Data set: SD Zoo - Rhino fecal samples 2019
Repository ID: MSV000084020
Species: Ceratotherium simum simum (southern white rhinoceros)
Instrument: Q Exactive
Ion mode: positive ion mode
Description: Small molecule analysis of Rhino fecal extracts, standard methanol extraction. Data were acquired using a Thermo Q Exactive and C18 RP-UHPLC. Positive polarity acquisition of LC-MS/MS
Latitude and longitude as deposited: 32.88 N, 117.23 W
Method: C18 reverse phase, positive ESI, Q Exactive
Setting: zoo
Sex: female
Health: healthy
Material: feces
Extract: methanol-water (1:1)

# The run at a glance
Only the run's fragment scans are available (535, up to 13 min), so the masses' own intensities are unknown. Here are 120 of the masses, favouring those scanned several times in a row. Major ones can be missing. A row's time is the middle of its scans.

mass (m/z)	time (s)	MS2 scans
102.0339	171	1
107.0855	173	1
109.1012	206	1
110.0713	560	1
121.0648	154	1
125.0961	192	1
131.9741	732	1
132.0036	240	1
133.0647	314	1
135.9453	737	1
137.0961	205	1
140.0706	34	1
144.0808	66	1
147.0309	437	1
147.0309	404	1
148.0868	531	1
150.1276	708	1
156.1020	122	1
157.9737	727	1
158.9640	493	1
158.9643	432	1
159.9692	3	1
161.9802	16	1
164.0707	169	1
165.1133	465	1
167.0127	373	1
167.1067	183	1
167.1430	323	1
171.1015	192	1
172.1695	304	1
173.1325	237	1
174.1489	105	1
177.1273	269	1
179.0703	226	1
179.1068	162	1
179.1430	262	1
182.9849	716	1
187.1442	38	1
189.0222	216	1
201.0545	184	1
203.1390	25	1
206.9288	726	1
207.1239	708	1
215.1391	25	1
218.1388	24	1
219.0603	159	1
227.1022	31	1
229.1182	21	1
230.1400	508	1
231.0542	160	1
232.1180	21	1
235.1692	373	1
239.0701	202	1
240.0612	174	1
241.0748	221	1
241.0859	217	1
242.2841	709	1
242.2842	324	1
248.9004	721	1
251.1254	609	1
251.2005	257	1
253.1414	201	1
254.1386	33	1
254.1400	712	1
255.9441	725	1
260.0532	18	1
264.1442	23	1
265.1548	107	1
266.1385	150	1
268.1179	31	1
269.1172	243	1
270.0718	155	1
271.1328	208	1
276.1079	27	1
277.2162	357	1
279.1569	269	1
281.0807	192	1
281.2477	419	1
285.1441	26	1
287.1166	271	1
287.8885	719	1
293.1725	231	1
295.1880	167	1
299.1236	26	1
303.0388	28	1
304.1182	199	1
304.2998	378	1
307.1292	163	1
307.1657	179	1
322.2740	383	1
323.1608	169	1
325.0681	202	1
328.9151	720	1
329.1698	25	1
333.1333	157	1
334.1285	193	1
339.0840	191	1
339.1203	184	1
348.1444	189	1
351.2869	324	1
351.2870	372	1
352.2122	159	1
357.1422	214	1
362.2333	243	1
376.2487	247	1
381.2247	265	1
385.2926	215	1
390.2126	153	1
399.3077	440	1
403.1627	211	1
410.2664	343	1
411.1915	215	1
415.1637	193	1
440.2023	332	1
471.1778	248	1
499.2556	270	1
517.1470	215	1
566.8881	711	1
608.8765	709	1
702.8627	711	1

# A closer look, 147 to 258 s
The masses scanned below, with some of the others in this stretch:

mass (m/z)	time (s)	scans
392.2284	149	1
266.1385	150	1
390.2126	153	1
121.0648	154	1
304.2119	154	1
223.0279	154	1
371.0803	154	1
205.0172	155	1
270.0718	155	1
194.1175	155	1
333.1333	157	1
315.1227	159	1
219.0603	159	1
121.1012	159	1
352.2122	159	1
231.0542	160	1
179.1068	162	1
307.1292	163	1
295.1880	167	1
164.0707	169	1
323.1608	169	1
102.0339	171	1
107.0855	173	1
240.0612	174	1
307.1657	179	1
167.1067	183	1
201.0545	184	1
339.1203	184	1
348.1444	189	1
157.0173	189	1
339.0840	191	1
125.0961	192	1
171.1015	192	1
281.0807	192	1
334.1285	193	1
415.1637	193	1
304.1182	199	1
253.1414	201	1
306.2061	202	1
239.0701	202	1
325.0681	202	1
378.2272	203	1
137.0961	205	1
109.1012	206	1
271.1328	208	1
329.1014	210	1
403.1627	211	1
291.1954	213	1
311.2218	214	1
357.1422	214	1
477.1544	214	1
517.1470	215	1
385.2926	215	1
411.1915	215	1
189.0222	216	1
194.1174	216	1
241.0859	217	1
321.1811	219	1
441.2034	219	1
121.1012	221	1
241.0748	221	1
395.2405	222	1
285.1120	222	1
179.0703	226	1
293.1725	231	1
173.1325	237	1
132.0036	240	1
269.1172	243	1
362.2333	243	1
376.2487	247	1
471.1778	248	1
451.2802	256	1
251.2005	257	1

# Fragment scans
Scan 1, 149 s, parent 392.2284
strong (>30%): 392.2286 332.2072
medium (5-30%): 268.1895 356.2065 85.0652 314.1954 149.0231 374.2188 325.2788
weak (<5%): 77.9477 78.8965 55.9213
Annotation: Likely formula C18H33NO8 ([M+H]+, ion C18H34NO8+).

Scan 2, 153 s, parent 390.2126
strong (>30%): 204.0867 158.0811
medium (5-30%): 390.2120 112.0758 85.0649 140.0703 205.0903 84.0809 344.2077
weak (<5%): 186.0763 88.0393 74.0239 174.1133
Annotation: Peaks explained: 204.0867 C8H14NO5+, 158.0811 C7H12NO3+, 112.0758 C6H10NO+. The ion is C18H32NO8+. Class: Carboxylic acids and derivatives.

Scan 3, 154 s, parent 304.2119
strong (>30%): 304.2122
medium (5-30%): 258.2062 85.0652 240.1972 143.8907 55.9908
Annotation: Peaks explained: 258.2062 C14H28NO3+, 85.0652 C5H9O+. Likely formula C15H29NO5 ([M+H]+, ion C15H30NO5+).
Possible structures for C15H29NO5 [M+H]+ (probability):
3,4,5,6-tetrahydroxy-1-nonylazepan-2-one, CCCCCCCCCN1CC(O)C(O)C(O)C(O)C1=O, p=0.05
CCCCCCCCCN1C(CO)C(O)C(O)C1C(=O)O, p=0.05
CCCCCCCCCN1CC(O)C(O)C(O)C1C(=O)O (in silico), p=0.03
something else, p=0.87

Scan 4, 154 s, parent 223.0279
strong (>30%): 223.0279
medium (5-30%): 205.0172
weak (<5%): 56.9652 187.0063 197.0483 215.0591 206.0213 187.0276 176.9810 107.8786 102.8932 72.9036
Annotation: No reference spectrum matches. Formula: undetermined. Losses from the precursor: H2O to 205.0172, 2 H2O to 187.0063.

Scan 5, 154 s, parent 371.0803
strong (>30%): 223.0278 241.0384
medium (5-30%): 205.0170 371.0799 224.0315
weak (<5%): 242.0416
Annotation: Reads as metal adduct ion.

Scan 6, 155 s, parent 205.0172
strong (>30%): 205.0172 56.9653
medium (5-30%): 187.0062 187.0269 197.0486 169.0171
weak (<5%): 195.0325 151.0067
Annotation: Probably not a sample metabolite as such: calcium adduct ion, CaC9H9O3+.

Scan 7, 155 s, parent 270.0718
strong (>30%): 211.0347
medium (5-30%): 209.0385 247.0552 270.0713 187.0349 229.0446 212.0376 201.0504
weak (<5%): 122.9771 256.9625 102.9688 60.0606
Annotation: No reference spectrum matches. Tentative formulas, best first: C10H12N3O6+, score 0.29; C13H17ClNOS+, score 0.13.

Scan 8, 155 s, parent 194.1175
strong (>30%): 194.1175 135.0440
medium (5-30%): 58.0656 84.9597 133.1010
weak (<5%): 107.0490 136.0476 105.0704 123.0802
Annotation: Fragment formulas: 135.0440 C8H7O2+, 133.1010 C10H13+, 58.0656 C3H8N+. Tentatively (4-carboxyphenyl)methyl-trimethylazanium, C[N+](C)(C)Cc1ccc(C(=O)O)cc1 (C11H16NO2, [M]+).
Possible structures for C11H16NO2 [M]+ (probability):
(4-carboxyphenyl)methyl-trimethylazanium, C[N+](C)(C)Cc1ccc(C(=O)O)cc1, p=0.56
(3-carboxyphenyl)methyl-trimethylazanium, C[N+](C)(C)Cc1cccc(C(=O)O)c1, p=0.06
something else, p=0.38

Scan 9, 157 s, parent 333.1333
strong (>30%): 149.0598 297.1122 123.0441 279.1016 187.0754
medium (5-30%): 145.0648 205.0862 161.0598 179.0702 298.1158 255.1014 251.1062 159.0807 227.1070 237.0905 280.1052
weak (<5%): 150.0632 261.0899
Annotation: Assigned ions: 297.1122 C18H17O4+, 149.0598 C9H9O2+, 123.0441 C7H7O2+. The ion is C18H21O6+.

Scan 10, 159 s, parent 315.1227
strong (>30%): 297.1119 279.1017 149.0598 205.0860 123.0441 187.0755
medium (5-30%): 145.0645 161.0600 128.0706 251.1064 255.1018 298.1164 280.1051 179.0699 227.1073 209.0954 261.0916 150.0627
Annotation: Assigned product ions: 297.1119 C18H17O4+, 279.1017 C18H15O3+. Likely formula C18H18O5 ([M+H]+, ion C18H19O5+).
Possible structures for C18H18O5 [M+H]+ (probability):
4-Hydroxyenterolactone, O=C1OCC(Cc2cccc(O)c2)C1Cc1ccc(O)c(O)c1, p=0.14
4'-Hydroxyenterolactone, O=C1OCC(Cc2ccc(O)c(O)c2)C1Cc1cccc(O)c1, p=0.11
5-Hydroxyenterolactone, O=C1OCC(Cc2cccc(O)c2)C1Cc1cc(O)cc(O)c1, p=0.05
2'-Hydroxyenterolactone, O=C1OCC(Cc2cccc(O)c2O)C1Cc1cccc(O)c1, p=0.05
2-Hydroxyenterolactone, O=C1OCC(Cc2cccc(O)c2)C1Cc1cccc(O)c1O, p=0.04
something else, p=0.61

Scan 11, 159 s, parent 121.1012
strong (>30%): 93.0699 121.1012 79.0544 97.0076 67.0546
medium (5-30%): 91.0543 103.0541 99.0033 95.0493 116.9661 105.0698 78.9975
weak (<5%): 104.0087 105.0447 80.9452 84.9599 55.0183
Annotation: Likely formula C9H14O ([M+H-H2O]+, ion C9H13+). A better scan would help confirm this.
Possible structures for C9H14O [M+H-H2O]+ (probability):
cyclonona-2,6-dien-1-ol, OC1C=CCCC=CCC1, p=0.05
nona-3,5,7-trien-2-ol, CC=CC=CC=CC(C)O, p=0.03
something else, p=0.92

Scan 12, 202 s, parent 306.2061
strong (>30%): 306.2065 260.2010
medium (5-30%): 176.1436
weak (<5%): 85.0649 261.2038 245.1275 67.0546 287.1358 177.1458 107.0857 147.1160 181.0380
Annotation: Fragment formulas: 260.2010 C17H26NO+, 176.1436 C12H18N+. Likely formula C18H27NO3 ([M+H]+, ion C18H28NO3+).

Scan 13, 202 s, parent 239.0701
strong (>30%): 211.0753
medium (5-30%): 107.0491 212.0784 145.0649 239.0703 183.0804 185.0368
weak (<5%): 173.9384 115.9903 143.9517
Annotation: The ion is C15H11O3+.

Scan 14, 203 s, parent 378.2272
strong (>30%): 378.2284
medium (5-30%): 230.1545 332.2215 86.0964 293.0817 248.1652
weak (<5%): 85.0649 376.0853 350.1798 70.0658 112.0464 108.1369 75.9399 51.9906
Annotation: Assigned ions: 332.2215 C20H30NO3+, 230.1545 C15H20NO+. The ion is C21H32NO5+.

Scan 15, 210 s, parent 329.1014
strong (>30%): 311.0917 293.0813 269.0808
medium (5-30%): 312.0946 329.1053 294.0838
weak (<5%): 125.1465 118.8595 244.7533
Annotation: Peaks explained: 311.0917 C18H15O5+, 293.0813 C18H13O4+. Tentative composition C18H17O6+.
Possible structures for C18H16O6 [M+H]+ (probability):
Cc1ccc2c(c1O)C(=O)c1c(cc(O)c(C(=O)O)c1C)C2(C)O, p=0.07
Wailupemycin L, CC(O)=c1c(=O)cc2oc(CC(O)CC(=O)O)cc3cccc1c3-2, p=0.04
something else, p=0.89

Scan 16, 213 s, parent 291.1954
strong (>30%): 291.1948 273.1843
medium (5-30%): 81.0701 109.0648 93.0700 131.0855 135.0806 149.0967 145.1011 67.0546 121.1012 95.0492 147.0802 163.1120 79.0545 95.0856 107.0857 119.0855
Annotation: Fragments: 273.1843 C18H25O2+, 135.0806 C9H11O+, 131.0855 C10H11+, 109.0648 C7H9O+, 93.0700 C7H9+, 81.0701 C6H9+. The ion is C18H27O3+.

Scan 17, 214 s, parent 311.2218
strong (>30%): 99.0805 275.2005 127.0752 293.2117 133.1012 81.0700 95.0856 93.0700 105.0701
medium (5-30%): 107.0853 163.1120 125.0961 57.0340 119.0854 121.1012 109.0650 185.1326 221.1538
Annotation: Fragments: 293.2117 C18H29O3+, 275.2005 C18H27O2+, 127.0752 C7H11O2+, 99.0805 C6H11O+. The ion is C18H31O4+.

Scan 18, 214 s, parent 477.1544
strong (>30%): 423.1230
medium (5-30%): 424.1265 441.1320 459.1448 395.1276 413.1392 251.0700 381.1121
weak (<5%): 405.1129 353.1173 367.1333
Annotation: Likely formula C27H24O8 ([M+H]+, ion C27H25O8+).

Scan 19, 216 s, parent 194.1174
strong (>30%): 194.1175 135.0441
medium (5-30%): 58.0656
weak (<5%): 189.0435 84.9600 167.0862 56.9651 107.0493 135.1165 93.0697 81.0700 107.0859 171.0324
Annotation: Assigned product ions: 135.0441 C8H7O2+, 107.0493 C7H7O+, 58.0656 C3H8N+. The ion is C11H16NO2+.

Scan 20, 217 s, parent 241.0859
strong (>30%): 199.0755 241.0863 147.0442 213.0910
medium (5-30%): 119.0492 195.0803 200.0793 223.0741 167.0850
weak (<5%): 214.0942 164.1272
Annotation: Assigned product ions: 199.0755 C13H11O2+, 147.0442 C9H7O2+. Likely formula C15H12O3 ([M+H]+, ion C15H13O3+).
Possible structures for C15H12O3 [M+H]+ (probability):
2,3-bis(4-hydroxyphenyl)prop-2-enal, O=CC(=Cc1ccc(O)cc1)c1ccc(O)cc1, p=0.06
3,3-bis(4-hydroxyphenyl)prop-2-enal, O=CC=C(c1ccc(O)cc1)c1ccc(O)cc1, p=0.03
3-(4-hydroxyphenyl)-1H-isochromen-7-ol, Oc1ccc(C2=Cc3ccc(O)cc3CO2)cc1, p=0.03
something else, p=0.88

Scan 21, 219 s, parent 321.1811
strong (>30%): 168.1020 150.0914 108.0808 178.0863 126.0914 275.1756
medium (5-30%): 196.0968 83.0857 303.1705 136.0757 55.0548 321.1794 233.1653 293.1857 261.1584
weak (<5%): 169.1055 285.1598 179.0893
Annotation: Fragment formulas: 168.1020 C9H14NO2+, 150.0914 C9H12NO+. Likely formula C17H24N2O4 ([M+H]+, ion C17H25N2O4+).

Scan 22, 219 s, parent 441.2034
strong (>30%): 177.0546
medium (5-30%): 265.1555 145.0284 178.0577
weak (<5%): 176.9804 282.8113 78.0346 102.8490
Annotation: Assigned product ions: 265.1555 C14H21N2O3+, 177.0546 C10H9O3+. C24H28N2O6, seen as [M+H]+; assigned to Diferuloyl putrescine, COc1cc(C=CC(=O)NCCCCNC(=O)C=Cc2ccc(O)c(OC)c2)ccc1O. Class: Cinnamic acids and derivatives.
Possible structures for C24H28N2O6 [M+H]+ (probability):
Diferuloyl putrescine, COc1cc(C=CC(=O)NCCCCNC(=O)C=Cc2ccc(O)c(OC)c2)ccc1O, p=0.93
something else, p=0.07

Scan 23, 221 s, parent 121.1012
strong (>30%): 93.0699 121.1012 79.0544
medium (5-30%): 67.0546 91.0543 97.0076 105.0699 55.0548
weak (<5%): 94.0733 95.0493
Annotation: Peaks explained: 93.0699 C7H9+, 79.0544 C6H7+. The ion is C9H13+. May be an in-source fragment.

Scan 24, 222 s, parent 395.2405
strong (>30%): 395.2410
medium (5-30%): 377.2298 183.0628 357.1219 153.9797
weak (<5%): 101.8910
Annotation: Assigned ions: 377.2298 C20H34NaO5+, 183.0628 C7H12NaO4+. The ion is C20H36NaO6+.

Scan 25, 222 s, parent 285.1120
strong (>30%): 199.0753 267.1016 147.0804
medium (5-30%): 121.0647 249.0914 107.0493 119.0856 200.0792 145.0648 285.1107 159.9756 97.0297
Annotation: Fragments: 267.1016 C17H15O3+, 199.0753 C13H11O2+, 147.0804 C10H11O+, 121.0647 C8H9O+. Likely formula C17H16O4 ([M+H]+, ion C17H17O4+).

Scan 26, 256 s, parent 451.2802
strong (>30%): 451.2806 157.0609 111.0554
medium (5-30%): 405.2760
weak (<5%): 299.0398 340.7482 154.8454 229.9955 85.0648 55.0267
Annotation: Assigned ions: 405.2760 C23H37N2O4+, 157.0609 C6H9N2O3+, 111.0554 C5H7N2O+, 85.0648 C5H9O+. The ion is C24H39N2O6+.

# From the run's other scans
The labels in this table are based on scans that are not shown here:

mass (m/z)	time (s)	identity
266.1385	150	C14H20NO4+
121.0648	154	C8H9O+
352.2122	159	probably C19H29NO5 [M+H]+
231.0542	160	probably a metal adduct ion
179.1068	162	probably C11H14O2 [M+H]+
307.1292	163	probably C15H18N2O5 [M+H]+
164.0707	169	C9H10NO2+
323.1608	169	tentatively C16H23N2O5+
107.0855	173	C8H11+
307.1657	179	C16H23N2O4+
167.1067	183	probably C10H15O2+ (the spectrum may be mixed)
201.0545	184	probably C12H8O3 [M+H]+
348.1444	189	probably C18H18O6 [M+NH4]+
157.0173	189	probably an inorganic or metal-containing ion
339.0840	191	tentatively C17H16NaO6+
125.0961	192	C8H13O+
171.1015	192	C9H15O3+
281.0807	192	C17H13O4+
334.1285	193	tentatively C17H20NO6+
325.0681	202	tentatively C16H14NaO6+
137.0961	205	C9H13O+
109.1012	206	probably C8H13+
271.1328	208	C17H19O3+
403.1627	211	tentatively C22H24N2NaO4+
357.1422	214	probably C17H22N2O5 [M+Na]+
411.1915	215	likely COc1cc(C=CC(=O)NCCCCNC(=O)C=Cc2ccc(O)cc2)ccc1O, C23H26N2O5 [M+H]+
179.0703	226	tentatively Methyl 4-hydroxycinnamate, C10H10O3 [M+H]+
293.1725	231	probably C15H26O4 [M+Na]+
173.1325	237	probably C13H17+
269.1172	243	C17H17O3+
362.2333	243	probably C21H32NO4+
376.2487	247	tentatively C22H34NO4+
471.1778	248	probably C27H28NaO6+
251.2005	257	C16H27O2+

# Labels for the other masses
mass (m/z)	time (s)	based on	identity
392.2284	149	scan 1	probably C18H33NO8 [M+H]+
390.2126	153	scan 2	C18H32NO8+
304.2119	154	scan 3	probably C15H29NO5 [M+H]+
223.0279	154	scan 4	unlabelled
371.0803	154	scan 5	probably a metal adduct ion
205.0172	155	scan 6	probably a calcium adduct ion
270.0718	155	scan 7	unlabelled
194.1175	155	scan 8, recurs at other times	tentatively (4-carboxyphenyl)methyl-trimethylazanium, C11H16NO2 [M]+, usually a lab contaminant (perhaps background, or a peak's tail)
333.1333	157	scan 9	C18H21O6+
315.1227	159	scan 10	probably C18H18O5 [M+H]+
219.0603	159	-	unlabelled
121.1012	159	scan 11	probably C9H14O [M+H-H2O]+
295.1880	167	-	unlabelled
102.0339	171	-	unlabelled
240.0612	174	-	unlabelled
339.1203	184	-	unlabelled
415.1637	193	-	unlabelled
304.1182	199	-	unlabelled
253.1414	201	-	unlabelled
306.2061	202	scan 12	probably C18H27NO3 [M+H]+
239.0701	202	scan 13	C15H11O3+
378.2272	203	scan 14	C21H32NO5+
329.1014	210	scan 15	tentatively C18H17O6+
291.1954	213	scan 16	C18H27O3+
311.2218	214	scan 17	C18H31O4+
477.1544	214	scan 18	probably C27H24O8 [M+H]+
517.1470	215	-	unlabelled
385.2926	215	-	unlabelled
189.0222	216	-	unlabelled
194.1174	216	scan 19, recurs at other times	C11H16NO2+ (perhaps background, or a peak's tail)
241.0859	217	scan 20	probably C15H12O3 [M+H]+
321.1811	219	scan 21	probably C17H24N2O4 [M+H]+
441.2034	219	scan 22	Diferuloyl putrescine, C24H28N2O6 [M+H]+
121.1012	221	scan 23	C9H13+
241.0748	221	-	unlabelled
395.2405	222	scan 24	C20H36NaO6+
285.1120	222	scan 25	probably C17H16O4 [M+H]+
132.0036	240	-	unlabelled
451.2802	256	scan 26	C24H39N2O6+